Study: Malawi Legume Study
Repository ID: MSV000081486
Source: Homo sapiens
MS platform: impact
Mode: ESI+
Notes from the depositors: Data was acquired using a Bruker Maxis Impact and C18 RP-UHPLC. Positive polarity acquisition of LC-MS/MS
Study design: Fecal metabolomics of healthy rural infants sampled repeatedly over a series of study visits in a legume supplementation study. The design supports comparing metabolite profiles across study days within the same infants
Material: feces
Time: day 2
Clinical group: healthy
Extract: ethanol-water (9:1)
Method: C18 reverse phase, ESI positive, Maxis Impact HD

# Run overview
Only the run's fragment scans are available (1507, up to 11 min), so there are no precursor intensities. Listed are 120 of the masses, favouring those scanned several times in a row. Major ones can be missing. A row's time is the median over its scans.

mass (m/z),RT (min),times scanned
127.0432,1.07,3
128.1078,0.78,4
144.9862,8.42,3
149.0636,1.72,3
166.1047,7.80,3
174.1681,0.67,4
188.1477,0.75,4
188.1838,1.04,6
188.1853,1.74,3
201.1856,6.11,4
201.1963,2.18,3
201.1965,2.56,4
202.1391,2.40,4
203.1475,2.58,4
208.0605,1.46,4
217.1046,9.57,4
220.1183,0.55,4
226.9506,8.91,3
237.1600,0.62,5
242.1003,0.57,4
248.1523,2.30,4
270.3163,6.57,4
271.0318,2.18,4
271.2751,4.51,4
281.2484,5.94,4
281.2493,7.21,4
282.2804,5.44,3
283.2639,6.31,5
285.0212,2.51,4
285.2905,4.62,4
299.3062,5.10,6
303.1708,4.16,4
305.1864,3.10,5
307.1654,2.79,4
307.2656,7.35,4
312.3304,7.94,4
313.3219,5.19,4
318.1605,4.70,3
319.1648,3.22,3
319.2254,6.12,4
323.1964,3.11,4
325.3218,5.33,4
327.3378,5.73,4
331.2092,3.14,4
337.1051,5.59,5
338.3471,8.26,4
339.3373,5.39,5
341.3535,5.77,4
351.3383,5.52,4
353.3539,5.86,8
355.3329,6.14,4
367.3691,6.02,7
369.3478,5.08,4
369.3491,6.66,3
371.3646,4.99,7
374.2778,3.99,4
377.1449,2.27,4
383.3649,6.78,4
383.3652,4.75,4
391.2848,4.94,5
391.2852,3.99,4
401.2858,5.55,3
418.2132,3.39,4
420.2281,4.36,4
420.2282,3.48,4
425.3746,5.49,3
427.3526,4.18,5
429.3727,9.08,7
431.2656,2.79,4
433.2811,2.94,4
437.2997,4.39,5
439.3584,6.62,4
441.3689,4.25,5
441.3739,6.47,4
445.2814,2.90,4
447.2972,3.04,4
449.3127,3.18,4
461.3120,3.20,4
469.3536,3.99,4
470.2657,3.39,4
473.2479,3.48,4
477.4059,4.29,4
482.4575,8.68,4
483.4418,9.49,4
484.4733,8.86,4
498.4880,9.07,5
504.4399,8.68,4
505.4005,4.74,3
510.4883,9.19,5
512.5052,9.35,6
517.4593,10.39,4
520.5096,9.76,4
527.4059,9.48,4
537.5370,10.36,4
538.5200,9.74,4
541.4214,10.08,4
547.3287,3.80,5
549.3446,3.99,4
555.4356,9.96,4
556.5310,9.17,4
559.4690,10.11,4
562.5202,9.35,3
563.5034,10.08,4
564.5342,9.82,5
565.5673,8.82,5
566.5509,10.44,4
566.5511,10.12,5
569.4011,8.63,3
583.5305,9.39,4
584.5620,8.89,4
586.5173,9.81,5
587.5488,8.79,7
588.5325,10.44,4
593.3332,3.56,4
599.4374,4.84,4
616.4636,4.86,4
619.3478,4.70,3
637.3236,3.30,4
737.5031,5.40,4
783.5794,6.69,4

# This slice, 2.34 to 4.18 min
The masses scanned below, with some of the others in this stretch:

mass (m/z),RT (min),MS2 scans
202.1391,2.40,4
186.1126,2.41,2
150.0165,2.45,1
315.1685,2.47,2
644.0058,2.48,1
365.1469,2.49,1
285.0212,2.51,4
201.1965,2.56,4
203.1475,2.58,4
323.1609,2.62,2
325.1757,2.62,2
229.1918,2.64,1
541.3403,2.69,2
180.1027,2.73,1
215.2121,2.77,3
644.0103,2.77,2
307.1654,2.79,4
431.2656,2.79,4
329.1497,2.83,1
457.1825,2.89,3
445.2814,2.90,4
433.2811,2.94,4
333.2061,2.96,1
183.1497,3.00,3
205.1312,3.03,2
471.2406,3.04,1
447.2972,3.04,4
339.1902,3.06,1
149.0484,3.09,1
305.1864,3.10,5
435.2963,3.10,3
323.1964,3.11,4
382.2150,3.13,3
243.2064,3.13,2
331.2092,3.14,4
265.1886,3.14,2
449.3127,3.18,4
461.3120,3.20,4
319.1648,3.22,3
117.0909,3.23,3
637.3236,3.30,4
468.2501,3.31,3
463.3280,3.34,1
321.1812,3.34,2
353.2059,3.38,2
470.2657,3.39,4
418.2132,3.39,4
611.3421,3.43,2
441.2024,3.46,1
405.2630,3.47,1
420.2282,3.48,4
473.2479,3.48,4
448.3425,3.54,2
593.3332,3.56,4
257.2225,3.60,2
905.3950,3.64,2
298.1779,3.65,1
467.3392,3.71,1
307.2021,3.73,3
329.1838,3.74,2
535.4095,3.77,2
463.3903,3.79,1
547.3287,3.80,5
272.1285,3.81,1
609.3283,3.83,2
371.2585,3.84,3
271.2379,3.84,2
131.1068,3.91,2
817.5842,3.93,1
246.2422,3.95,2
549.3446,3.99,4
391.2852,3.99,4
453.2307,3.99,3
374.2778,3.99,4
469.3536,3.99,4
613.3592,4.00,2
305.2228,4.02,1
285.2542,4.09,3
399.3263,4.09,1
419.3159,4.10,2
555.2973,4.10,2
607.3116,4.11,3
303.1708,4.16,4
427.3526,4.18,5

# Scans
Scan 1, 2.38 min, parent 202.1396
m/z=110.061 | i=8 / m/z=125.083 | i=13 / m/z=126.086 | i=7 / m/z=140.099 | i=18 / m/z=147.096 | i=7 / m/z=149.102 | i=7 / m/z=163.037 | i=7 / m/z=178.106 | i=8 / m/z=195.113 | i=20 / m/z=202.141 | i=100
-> Formula: undetermined. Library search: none.

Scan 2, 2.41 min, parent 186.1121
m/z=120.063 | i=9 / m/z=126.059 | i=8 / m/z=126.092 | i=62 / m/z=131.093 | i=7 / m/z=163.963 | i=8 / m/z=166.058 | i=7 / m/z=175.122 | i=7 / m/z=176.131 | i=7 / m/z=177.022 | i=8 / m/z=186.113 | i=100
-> Ion formula probably C9H16NO3+.

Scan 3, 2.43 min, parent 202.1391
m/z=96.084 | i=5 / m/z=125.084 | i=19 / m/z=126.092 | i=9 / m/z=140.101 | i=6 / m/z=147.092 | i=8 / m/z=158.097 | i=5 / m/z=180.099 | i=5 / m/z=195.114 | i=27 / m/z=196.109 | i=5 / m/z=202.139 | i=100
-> Formula: undetermined. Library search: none.

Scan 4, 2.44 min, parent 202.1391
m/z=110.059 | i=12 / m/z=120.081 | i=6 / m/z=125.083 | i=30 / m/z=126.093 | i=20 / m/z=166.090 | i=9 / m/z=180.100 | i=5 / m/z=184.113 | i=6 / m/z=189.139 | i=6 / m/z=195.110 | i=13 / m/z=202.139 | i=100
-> Formula: undetermined. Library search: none.

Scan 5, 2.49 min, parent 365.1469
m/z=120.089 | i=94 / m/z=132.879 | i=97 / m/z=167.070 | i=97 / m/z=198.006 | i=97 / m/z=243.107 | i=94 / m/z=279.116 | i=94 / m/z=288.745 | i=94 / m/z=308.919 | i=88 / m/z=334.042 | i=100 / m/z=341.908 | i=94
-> Ion formula probably C19H22N2NaO4+. Another ion of the same compound would help confirm this.

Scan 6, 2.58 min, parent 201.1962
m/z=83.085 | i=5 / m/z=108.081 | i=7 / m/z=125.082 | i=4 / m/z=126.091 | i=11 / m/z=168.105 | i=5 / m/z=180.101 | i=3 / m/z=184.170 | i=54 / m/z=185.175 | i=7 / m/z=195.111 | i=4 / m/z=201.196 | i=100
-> Likely formula C11H24N2O ([M+H]+, ion C11H25N2O+).
Assigned peaks:
m/z 201.196 C11H25N2O+ precursor
m/z 184.170 C11H22NO+ (NH3 lost)
m/z 108.081 C7H10N+
m/z 83.085 C6H11+ (C5H14N2O lost)
Candidates for C11H24N2O [M+H]+, with the chance of each:
0.06 N-(3-aminopropyl)octanamide, CCCCCCCC(=O)NCCCN
0.04 N-(2-aminoethyl)nonanamide, CCCCCCCCC(=O)NCCN
0.90 other

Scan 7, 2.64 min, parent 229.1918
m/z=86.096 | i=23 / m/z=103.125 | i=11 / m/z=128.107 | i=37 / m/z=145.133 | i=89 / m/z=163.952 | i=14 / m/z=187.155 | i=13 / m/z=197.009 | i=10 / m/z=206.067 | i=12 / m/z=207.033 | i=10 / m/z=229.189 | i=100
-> By mass alone: 128.107 C7H14NO+, 86.096 C5H12N+. Commonly read as 86.096 (leucine or isoleucine immonium), though other structures fit. Formula: undetermined. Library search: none.

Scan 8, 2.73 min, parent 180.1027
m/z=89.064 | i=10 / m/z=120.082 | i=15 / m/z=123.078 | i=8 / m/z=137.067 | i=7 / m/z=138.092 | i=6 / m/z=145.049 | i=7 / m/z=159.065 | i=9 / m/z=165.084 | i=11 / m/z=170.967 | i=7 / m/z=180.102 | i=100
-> Likely formula C10H13NO2 ([M+H]+, ion C10H14NO2+).

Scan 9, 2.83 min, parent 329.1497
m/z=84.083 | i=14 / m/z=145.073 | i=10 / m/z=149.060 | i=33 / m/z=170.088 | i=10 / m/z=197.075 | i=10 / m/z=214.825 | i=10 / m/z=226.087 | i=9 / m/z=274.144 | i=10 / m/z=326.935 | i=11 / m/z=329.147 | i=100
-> Ion formula probably C16H22N2NaO4+. Another ion of the same compound would help confirm this.

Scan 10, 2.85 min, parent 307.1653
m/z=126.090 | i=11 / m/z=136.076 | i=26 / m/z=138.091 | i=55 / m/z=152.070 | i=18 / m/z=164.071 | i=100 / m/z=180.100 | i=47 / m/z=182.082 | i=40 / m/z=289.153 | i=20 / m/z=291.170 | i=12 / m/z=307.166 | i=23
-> Ion formula C16H23N2O4+; adduct and structure open.
Assigned peaks:
m/z 307.166 C16H23N2O4+ precursor
m/z 182.082 C9H12NO3+ (C7H11NO lost)
m/z 164.071 C9H10NO2+ (C7H13NO2 lost)
m/z 152.070 C8H10NO2+ (C8H13NO2 lost)
m/z 138.091 C8H12NO+ (C8H11NO3 lost)
m/z 136.076 C8H10NO+ (C8H13NO3 lost)

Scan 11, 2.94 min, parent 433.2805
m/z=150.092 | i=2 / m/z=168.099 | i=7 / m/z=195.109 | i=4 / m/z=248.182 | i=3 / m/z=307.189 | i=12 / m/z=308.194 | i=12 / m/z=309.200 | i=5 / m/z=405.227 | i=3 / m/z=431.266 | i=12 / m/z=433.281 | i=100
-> By mass alone: 150.092 C9H12NO+. Formula: undetermined. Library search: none.

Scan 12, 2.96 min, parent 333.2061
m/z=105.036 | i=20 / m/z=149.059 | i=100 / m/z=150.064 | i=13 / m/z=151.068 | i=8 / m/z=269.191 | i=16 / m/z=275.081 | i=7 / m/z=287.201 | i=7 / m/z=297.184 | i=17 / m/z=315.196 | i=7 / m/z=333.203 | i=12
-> Ion formula C20H29O4+; adduct and structure open.

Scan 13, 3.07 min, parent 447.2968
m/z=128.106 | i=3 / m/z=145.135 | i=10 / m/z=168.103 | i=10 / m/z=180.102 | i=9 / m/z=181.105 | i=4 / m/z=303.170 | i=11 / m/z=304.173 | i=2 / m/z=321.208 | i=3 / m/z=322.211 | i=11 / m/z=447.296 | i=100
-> By mass alone: 145.135 C7H17N2O+. Formula: undetermined. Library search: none.

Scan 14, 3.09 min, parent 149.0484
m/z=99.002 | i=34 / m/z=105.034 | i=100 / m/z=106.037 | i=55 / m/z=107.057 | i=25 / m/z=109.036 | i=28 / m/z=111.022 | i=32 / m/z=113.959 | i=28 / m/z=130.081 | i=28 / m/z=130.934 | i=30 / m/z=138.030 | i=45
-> Formula: undetermined. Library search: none.

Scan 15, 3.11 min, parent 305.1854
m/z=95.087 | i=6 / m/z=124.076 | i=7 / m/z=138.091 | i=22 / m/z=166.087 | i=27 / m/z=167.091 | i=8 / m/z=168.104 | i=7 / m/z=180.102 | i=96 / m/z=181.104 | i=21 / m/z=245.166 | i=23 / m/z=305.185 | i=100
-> Ion formula C17H25N2O3+; adduct and structure open.
Assigned peaks:
m/z 305.185 C17H25N2O3+ precursor
m/z 245.166 C15H21N2O+ (C2H4O2 lost)
m/z 180.102 C10H14NO2+ (C7H11NO lost)
m/z 166.087 C9H12NO2+ (C8H13NO lost)
m/z 138.091 C8H12NO+ (C9H13NO2 lost)
m/z 124.076 C7H10NO+ (C10H15NO2 lost)

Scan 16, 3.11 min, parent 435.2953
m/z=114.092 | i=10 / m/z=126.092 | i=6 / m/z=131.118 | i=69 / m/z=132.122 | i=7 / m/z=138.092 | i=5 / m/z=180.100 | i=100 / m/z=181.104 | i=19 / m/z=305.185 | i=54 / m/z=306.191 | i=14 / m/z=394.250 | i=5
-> By mass alone: 138.092 C8H12NO+, 126.092 C7H12NO+, 114.092 C6H12NO+. Formula: undetermined. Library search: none.

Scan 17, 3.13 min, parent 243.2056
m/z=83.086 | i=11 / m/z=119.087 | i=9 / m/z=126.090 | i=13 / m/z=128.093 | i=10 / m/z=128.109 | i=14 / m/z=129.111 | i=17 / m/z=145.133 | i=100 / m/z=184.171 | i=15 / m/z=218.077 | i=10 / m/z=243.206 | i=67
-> By mass alone: 83.086 C6H11+. Formula: undetermined. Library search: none.

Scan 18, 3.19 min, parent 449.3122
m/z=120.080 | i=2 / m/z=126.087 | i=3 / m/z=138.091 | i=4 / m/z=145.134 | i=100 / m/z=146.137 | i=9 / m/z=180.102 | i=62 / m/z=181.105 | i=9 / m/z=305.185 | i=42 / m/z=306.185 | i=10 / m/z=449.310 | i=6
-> Tentative formulas, best first: C24H41N4O4+, score 0.14. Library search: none.

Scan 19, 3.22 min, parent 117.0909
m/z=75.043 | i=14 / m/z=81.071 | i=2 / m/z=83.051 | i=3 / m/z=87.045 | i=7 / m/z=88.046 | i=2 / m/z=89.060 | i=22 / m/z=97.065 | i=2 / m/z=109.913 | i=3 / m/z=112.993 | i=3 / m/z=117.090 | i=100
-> Likely formula C6H12O2 ([M+H]+, ion C6H13O2+). Class: Fatty Acyls.
Assigned peaks:
m/z 117.090 C6H13O2+ precursor
m/z 89.060 C4H9O2+ (C2H4 lost)
m/z 87.045 C4H7O2+ (C2H6 lost)
m/z 81.071 C6H9+ (2 H2O lost)
m/z 75.043 C3H7O2+ (C3H6 lost)
Candidates for C6H12O2 [M+H]+, with the chance of each:
0.37 hexanoate, CCCCCC(=O)O
0.07 4-Methylvaleric acid, CC(C)CCC(=O)O
0.04 2-Methylvaleric Acid, CCCC(C)C(=O)O
0.03 2,2-dimethylbutyric acid, CCC(C)(C)C(=O)O
0.03 2-ethylbutyric acid, CCC(CC)C(=O)O
0.46 other

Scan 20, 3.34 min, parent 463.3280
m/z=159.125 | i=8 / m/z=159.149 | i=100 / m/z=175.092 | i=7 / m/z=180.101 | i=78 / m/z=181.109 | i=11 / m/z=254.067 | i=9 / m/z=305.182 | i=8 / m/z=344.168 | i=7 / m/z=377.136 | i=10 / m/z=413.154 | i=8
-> Ion formula probably C25H43N4O4+.
Assigned peaks:
m/z 181.109 C8H13N4O+
m/z 180.101 C8H12N4O+•
m/z 159.149 C8H19N2O+
m/z 159.125 C6H15N4O+

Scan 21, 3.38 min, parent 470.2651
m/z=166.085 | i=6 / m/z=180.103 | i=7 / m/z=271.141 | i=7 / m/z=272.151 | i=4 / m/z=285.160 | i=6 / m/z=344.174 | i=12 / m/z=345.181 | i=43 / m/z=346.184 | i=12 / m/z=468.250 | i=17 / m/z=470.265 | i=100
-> Formula: undetermined. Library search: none.

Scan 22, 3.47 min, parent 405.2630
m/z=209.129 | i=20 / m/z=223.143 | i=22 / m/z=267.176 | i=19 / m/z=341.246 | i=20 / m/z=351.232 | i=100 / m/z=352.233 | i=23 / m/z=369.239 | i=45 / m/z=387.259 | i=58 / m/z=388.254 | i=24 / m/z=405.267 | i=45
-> Ion formula C24H37O5+; adduct and structure open.

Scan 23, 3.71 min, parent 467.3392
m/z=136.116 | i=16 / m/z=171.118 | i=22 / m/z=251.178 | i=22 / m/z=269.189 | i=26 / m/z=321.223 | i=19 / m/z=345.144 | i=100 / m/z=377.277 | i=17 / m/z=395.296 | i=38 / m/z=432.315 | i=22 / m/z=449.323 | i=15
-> Ion formula probably C27H47O6+. This scan alone may not settle the call. Some main peaks are unassigned, so the spectrum may be mixed.

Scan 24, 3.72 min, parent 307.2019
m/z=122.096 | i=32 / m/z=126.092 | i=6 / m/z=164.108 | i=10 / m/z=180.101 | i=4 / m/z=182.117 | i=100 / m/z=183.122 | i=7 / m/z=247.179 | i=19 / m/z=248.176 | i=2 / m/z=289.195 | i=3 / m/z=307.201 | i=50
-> Ion formula probably C17H27N2O3+.
Assigned peaks:
m/z 307.201 C17H27N2O3+ precursor
m/z 182.117 C10H16NO2+ (C7H11NO lost)
m/z 164.108 C10H14NO+ (C7H13NO2 lost)
m/z 126.092 C7H12NO+ (C10H15NO2 lost)
m/z 122.096 C8H12N+ (C9H15NO3 lost)

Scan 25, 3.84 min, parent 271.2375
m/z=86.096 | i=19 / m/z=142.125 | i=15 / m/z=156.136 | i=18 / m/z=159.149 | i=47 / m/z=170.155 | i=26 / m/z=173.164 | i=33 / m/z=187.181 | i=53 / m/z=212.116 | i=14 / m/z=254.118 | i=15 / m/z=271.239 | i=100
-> By mass alone: 170.155 C10H20NO+, 86.096 C5H12N+. Commonly read as 86.096 (leucine or isoleucine immonium), though other structures fit. Tentative formulas, best first: C15H31N2O2+, score 0.28. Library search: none.

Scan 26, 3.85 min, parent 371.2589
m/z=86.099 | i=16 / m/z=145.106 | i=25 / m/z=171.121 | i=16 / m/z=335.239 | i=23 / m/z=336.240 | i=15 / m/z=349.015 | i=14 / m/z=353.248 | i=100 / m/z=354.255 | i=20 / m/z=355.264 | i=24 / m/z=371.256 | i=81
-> Ion formula C24H35O3+; adduct and structure open.

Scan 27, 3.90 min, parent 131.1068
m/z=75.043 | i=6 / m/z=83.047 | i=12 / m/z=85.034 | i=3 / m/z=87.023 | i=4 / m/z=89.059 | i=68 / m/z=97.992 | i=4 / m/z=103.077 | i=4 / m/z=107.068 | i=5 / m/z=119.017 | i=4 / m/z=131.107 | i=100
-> Ion formula probably C7H15O2+. This scan alone may not settle the call.

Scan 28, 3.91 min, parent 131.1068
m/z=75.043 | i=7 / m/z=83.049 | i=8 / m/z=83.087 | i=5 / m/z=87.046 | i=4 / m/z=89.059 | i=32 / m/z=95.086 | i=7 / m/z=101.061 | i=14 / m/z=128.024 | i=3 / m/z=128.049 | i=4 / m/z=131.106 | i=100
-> Likely formula C7H14O2 ([M+H]+, ion C7H15O2+). This scan alone may not settle the call.
Assigned peaks:
m/z 131.106 C7H15O2+ precursor
m/z 95.086 C7H11+ (2 H2O lost)
m/z 83.049 C5H7O+
m/z 75.043 C3H7O2+ (C4H8 lost)
Candidates for C7H14O2 [M+H]+, with the chance of each:
0.21 pentyl acetate, CCCCCOC(C)=O
0.12 Methyl hexanoate, CCCCCC(=O)OC
0.08 Heptanoate, CCCCCCC(=O)O
0.03 Propyl isobutyrate, CCCOC(=O)C(C)C
0.03 propyl butanoate, CCCOC(=O)CCC
0.53 other

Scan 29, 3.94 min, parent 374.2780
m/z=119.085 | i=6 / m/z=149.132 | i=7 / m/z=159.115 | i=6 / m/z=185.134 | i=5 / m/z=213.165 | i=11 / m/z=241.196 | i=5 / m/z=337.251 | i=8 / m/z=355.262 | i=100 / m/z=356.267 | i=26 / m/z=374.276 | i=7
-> By mass alone: 119.085 C9H11+. Formula: undetermined. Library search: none.

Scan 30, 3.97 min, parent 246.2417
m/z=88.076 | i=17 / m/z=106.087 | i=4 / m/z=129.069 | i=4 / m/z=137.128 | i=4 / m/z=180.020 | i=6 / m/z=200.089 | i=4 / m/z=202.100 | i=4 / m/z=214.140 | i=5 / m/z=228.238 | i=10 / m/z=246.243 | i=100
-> Ion formula probably C14H32NO2+. This scan alone may not settle the call.

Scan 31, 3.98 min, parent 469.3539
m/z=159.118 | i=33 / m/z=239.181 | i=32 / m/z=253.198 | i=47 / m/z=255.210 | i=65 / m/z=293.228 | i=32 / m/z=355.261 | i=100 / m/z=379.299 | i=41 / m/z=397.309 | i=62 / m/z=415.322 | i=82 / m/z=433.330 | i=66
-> Ion formula C27H49O6+; adduct and structure open.

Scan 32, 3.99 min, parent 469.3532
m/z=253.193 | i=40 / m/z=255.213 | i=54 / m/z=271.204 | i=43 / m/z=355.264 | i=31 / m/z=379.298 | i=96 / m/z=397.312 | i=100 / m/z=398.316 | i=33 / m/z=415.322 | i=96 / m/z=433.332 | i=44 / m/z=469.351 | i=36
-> Likely formula C27H48O6 ([M+H]+, ion C27H49O6+).

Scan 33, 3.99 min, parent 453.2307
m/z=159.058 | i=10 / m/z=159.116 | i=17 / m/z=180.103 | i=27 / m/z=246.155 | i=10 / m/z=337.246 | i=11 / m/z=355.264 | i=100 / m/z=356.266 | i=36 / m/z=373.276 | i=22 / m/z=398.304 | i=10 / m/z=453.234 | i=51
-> Ion formula probably C24H37O6S+.
Assigned peaks:
m/z 453.234 C24H37O6S+ precursor
m/z 373.276 C24H37O3+ (SO3 lost)
m/z 355.264 C24H35O2+ (H2O4S lost)

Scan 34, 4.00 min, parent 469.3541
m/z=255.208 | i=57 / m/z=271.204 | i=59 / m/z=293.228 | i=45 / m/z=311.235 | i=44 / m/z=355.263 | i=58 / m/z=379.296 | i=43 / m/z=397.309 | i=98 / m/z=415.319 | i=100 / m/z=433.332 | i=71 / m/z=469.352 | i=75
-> Ion formula C27H49O6+; adduct and structure open. This scan alone may not settle the call.

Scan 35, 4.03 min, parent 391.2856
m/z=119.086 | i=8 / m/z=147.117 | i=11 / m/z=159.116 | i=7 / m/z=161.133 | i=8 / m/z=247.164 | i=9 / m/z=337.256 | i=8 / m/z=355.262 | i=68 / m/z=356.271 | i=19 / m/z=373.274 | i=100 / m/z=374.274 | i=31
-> Ion formula C24H39O4+; adduct and structure open. Class: Steroids and steroid derivatives.
Assigned peaks:
m/z 373.274 C24H37O3+ (H2O lost)
m/z 356.271 C24H36O2+•
m/z 161.133 C12H17+
m/z 147.117 C11H15+
m/z 119.086 C9H11+
Candidates, with the chance of each:
0.06 3beta-Hydroxy-11-oxo-5beta-cholan-24-oic Acid, CC(CCC(=O)O)C1CCC2C3CCC4CC(O)CCC4(C)C3C(=O)CC12C as [M+H]+
0.04 cholic acid, CC(CCC(=O)O)C1CCC2C3C(O)CC4CC(O)CCC4(C)C3CC(O)C12C as [M+H-H2O]+
0.04 3a,7k-chenodeoxy-cholic-acid, CC(CCC(=O)O)C1CCC2C3C(=O)CC4CC(O)CCC4(C)C3CCC12C as [M+H]+
0.86 other

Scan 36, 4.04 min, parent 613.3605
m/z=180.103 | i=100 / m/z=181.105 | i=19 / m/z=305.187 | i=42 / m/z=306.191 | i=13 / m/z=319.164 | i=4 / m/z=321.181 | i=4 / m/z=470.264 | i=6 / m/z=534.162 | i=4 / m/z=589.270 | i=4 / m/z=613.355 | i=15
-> Ion formula probably C33H49N4O7+.
Assigned peaks:
m/z 613.355 C33H49N4O7+ precursor
m/z 470.264 C26H36N3O5+ (C7H13NO2 lost)
m/z 319.164 C17H23N2O4+
m/z 305.187 C17H25N2O3+
m/z 180.103 C10H14NO2+

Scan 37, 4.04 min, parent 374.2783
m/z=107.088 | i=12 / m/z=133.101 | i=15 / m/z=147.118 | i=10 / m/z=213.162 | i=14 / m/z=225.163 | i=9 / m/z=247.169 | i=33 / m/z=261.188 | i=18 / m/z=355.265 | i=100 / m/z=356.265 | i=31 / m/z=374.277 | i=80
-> By mass alone: 133.101 C10H13+. Formula: undetermined. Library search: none.

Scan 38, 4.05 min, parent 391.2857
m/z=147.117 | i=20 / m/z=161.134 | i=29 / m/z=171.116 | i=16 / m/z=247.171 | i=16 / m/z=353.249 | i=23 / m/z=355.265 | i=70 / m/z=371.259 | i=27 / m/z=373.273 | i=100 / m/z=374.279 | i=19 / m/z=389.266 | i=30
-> Ion formula C24H39O4+; adduct and structure open. This scan alone may not settle the call.
Assigned peaks:
m/z 373.273 C24H37O3+ (H2O lost)
m/z 355.265 C24H35O2+ (2 H2O lost)
m/z 147.117 C11H15+

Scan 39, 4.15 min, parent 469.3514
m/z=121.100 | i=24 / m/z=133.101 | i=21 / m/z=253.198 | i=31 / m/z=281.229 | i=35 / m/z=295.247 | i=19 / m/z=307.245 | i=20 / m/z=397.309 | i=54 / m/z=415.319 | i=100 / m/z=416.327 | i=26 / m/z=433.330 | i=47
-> Ion formula C27H49O6+; adduct and structure open. Class: Steroids and steroid derivatives.
Assigned peaks:
m/z 433.330 C27H45O4+ (2 H2O lost)
m/z 416.327 C27H44O3+•
m/z 415.319 C27H43O3+ (3 H2O lost)
m/z 397.309 C27H41O2+
m/z 133.101 C10H13+
Candidates for C27H48O6 [M+H]+, with the chance of each:
0.12 Scymnol, CC(CCC(O)C(CO)CO)C1CCC2C3C(O)CC4CC(O)CCC4(C)C3CC(O)C12C
0.07 CC(CO)CCCC(C)C1C(O)C(O)C2C3CC(O)C4(O)CC(O)CCC4(C)C3CCC12C
0.04 CC(CO)CCCC(C)C1C(O)C(O)C2C3C(O)C(O)C4CC(O)CCC4(C)C3CCC12C
0.04 5alpha-cholestane-3beta,4beta,6beta,8,15beta,24-hexaol, CC(C)C(O)CCC(C)C1CC(O)C2C1(C)CCC1C3(C)CCC(O)C(O)C3C(O)CC12O
0.73 other

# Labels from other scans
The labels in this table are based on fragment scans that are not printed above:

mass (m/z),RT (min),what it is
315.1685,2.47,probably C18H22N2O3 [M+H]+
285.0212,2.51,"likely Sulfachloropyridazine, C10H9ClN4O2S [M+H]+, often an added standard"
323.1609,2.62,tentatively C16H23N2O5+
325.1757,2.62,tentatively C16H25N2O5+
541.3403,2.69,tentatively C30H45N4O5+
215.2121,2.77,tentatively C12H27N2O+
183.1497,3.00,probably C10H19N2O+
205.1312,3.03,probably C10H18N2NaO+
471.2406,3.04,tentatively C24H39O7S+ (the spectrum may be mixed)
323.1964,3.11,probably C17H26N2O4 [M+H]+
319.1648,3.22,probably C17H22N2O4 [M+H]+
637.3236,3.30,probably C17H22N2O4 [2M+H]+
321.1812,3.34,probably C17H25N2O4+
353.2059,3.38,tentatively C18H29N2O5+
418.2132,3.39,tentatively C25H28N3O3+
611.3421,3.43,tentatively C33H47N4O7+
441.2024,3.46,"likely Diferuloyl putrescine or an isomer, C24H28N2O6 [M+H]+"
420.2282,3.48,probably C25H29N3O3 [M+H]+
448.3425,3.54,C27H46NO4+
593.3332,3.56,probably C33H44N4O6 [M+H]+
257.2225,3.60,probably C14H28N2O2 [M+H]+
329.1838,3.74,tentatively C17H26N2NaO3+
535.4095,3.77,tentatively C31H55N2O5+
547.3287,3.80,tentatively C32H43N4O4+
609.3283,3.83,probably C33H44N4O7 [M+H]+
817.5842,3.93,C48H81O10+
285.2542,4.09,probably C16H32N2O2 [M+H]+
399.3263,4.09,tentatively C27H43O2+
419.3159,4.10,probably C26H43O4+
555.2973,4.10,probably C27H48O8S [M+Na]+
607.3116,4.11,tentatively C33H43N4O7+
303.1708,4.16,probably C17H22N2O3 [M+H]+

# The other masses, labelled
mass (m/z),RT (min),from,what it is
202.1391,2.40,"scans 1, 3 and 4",not assigned
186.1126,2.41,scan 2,tentatively C9H16NO3+
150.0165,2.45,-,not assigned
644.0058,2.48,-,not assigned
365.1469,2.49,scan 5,tentatively C19H22N2NaO4+
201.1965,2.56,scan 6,probably C11H24N2O [M+H]+
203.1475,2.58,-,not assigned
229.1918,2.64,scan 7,not assigned
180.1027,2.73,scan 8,probably C10H13NO2 [M+H]+
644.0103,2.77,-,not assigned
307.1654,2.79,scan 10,C16H23N2O4+
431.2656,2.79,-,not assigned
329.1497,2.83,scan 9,tentatively C16H22N2NaO4+
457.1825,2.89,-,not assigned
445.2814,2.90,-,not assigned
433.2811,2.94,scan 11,not assigned
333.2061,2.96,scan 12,probably C20H29O4+
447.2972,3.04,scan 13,not assigned
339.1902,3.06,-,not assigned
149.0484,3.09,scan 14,not assigned
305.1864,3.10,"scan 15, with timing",probably [M+H-H2O]+ of the molecule that gives 323.1964 (C17H26N2O4)
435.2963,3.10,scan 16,not assigned
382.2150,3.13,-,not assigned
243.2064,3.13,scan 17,not assigned
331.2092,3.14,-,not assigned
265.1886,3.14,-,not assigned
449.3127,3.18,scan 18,not assigned
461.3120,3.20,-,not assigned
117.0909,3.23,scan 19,probably C6H12O2 [M+H]+
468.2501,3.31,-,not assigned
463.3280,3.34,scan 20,tentatively C25H43N4O4+
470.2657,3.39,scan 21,not assigned
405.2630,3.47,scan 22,probably C24H37O5+
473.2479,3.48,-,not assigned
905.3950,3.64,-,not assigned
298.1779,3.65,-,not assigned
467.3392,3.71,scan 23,tentatively C27H47O6+ (the spectrum may be mixed)
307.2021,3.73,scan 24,tentatively C17H27N2O3+
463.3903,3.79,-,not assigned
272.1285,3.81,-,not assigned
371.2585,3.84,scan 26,probably C24H35O3+
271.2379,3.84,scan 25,not assigned
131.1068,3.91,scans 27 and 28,probably C7H14O2 [M+H]+
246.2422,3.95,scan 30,tentatively C14H32NO2+
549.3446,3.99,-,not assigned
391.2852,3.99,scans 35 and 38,C24H39O4+
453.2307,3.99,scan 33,tentatively C24H37O6S+
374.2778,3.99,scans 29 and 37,not assigned
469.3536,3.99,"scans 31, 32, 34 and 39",probably C27H48O6 [M+H]+
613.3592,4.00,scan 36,tentatively C33H49N4O7+
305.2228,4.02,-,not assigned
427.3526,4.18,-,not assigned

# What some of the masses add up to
- At 3.11 min, 2 masses probably come from one molecule, C17H26N2O4: 323.1964 [M+H]+ and 305.1864 [M+H-H2O]+.